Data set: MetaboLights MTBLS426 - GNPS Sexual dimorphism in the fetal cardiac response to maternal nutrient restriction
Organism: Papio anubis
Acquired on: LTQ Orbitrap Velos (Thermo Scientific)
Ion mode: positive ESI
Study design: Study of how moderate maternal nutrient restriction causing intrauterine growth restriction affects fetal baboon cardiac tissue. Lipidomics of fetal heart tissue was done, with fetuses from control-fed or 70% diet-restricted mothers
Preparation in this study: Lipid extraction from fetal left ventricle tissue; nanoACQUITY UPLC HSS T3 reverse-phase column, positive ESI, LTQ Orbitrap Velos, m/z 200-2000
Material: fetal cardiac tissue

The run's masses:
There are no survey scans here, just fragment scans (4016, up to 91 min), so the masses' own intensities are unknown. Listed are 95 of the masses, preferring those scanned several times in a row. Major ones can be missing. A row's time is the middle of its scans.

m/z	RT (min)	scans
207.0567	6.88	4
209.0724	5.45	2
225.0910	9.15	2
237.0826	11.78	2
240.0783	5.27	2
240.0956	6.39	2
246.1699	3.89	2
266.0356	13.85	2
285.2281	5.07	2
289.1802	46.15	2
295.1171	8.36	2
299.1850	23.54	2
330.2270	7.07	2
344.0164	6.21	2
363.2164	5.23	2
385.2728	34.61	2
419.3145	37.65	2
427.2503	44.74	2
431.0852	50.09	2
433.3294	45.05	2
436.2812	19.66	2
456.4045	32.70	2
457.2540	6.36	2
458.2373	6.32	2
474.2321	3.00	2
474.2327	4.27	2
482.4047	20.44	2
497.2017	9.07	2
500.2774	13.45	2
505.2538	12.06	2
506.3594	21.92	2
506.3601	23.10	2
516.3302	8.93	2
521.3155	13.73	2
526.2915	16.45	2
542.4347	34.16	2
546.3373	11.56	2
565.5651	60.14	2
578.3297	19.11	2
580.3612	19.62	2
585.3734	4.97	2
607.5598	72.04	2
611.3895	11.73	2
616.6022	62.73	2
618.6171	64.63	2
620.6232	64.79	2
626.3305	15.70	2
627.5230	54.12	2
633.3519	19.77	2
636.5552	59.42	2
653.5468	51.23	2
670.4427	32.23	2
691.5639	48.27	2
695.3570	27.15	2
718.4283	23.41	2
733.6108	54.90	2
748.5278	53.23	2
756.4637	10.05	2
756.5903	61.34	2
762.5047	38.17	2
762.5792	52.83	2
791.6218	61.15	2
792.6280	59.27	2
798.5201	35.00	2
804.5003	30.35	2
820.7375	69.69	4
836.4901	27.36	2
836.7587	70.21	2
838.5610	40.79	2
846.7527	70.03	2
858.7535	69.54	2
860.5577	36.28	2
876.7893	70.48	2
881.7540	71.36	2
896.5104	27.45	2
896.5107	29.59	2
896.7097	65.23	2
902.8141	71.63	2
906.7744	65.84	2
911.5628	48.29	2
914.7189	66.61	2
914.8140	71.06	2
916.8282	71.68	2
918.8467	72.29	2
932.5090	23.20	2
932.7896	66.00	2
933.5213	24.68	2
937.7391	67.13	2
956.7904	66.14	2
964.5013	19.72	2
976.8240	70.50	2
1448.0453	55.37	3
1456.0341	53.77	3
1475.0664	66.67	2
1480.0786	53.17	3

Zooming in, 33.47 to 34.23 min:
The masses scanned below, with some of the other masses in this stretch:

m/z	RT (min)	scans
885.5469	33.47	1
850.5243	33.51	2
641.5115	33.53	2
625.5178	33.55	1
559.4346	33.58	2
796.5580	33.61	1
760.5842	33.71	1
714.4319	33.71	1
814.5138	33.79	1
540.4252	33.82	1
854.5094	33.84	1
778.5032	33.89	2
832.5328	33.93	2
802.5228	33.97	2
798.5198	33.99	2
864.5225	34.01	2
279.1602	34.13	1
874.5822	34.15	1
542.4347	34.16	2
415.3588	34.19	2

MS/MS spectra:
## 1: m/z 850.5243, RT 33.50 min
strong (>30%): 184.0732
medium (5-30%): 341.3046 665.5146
Ion formula probably C46H77NO11P+.

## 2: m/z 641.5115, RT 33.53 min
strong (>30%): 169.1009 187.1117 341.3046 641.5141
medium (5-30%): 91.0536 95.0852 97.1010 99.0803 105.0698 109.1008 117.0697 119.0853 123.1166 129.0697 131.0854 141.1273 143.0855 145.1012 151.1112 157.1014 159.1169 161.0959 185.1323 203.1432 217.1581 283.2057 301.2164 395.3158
Ion C41H69O5+, likely [M+H-H2O]+ of C41H70O6; structure open.

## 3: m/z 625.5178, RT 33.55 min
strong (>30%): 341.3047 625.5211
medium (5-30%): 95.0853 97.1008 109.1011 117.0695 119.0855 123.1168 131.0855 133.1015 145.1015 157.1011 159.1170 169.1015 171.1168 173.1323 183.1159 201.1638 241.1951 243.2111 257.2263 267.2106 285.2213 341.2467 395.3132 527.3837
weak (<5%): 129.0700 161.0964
Ion formula probably C41H69O4+.

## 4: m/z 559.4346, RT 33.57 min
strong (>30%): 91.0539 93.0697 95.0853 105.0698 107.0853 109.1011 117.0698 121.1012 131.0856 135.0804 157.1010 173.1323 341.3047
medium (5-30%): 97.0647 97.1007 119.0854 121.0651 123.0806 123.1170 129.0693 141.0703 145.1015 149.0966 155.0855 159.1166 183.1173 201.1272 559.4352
Fragments: 131.0856 C10H11+, 117.0698 C9H9+. Ion formula probably C35H59O5+.

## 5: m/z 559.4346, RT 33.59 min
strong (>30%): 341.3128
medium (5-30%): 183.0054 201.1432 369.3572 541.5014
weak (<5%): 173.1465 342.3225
Ion formula probably C35H59O5+. This scan alone may not settle the call. Much of the strong signal is not assigned to this ion.

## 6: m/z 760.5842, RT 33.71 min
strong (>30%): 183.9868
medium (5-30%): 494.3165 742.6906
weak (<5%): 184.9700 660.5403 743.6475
Ion formula probably C42H83NO8P+. This scan alone may not settle the call.

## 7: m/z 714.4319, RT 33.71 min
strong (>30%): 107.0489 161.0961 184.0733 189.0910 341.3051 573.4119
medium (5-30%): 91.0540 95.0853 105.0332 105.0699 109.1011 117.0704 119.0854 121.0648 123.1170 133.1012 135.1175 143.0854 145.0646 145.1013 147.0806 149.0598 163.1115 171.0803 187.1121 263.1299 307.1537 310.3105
Ion formula probably C37H65NO10P+.

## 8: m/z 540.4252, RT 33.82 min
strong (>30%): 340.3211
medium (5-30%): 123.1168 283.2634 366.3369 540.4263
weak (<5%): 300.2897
Ion C31H58NO6+, likely [M+H]+ of C31H57NO6; structure open. Class: Fatty Acyls.
Ranked candidates for C31H57NO6 [M+H]+: CCCCCCCCCCCCCCCC(=O)OCCN1C(C)(C)CC(OC(=O)CCC(=O)O)CC1(C)C (in silico) (0.22); not listed (0.78)

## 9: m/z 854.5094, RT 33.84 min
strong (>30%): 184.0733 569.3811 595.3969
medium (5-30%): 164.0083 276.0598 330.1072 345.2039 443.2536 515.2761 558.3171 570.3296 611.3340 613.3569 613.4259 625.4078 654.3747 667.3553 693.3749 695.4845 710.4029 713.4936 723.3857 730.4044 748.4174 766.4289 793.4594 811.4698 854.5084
Ion formula probably C43H78NNaO12P+. This ion alone may not settle the call.

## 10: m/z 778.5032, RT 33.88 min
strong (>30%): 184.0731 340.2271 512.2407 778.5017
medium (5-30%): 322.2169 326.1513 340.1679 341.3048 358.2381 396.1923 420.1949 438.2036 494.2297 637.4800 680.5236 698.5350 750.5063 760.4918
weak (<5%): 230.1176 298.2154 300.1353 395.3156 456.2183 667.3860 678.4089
Ion formula probably C43H73NO9P+.

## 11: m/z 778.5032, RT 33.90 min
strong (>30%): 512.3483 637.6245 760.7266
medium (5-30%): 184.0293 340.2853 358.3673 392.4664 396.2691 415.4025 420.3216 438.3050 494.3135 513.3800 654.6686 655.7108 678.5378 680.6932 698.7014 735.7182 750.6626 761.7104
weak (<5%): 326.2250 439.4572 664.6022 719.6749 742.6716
Ion formula probably C43H73NO9P+. This scan alone may not settle the call. Much of the strong signal is not assigned to this ion.

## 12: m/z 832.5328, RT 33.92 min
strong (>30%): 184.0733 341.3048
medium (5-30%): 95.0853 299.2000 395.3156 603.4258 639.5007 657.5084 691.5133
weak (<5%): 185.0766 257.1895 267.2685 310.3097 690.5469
Ion formula probably C43H79NO12P+.

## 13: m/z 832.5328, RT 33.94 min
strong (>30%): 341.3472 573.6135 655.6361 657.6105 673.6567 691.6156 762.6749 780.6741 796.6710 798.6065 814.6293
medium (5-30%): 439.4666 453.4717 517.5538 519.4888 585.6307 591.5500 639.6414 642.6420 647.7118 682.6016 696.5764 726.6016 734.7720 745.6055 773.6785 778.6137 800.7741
Ion formula probably C43H79NO12P+. This scan alone may not settle the call. Much of the strong signal is not assigned to this ion.

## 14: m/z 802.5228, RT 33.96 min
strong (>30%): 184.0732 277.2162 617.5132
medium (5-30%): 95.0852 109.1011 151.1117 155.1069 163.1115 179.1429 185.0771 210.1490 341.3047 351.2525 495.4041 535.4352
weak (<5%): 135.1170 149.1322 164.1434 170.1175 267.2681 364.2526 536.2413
Assigned ions: 617.5132 C39H69O5+, 184.0732 C5H15NO4P+. Probably PS 36:3;O, C42H76NO11P, as [M+H]+.

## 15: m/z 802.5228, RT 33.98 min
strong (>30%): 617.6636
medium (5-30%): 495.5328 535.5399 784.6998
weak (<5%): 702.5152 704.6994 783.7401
The ion is C42H77NO11P+. This scan alone may not settle the call. Much of the strong signal is not assigned to this ion.

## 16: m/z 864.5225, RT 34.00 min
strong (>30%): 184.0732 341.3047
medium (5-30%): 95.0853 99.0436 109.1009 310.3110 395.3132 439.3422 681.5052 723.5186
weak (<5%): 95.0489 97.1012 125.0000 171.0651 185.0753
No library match. No confident formula. By mass alone: 109.1009 C8H13+, 95.0853 C7H11+.

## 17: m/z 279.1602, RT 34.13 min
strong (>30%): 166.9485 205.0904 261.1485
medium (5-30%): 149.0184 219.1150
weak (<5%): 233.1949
The ion is C16H23O4+. This scan alone may not settle the call. Much of the strong signal is not assigned to this ion.

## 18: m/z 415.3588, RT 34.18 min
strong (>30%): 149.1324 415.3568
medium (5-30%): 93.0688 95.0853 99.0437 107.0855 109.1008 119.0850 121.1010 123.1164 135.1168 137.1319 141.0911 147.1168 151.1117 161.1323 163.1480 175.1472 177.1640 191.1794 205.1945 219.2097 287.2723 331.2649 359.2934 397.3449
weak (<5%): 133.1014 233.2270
The ion is C28H47O2+.

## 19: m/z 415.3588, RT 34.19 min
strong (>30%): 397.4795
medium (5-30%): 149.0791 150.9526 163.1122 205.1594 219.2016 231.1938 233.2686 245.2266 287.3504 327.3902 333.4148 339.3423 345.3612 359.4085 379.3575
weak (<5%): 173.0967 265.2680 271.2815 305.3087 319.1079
The ion is C28H47O2+. This scan alone may not settle the call. Much of the strong signal is not assigned to this ion.

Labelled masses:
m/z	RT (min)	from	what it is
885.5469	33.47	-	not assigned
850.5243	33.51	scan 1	tentatively C46H77NO11P+
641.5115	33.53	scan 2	probably C41H70O6 [M+H-H2O]+
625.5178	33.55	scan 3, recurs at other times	tentatively C41H69O4+ (perhaps background, or a peak's tail)
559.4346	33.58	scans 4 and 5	tentatively C35H59O5+
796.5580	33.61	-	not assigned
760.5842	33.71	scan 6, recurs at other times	tentatively C42H83NO8P+ (perhaps background, or a peak's tail)
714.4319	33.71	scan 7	tentatively C37H65NO10P+
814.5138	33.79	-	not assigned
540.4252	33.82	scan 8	probably C31H57NO6 [M+H]+
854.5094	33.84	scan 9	tentatively C43H78NNaO12P+
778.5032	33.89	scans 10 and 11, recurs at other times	tentatively C43H73NO9P+ (perhaps background, or a peak's tail)
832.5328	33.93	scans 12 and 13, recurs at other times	tentatively C43H79NO12P+ (perhaps background, or a peak's tail)
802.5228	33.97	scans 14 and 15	likely PS 36:3;O, C42H76NO11P [M+H]+
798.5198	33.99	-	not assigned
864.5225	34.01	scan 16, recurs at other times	not assigned (perhaps background, or a peak's tail)
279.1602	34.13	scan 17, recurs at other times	probably C16H23O4+ (the spectrum may be mixed) (perhaps background, or a peak's tail)
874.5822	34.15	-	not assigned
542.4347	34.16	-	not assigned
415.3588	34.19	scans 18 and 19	C28H47O2+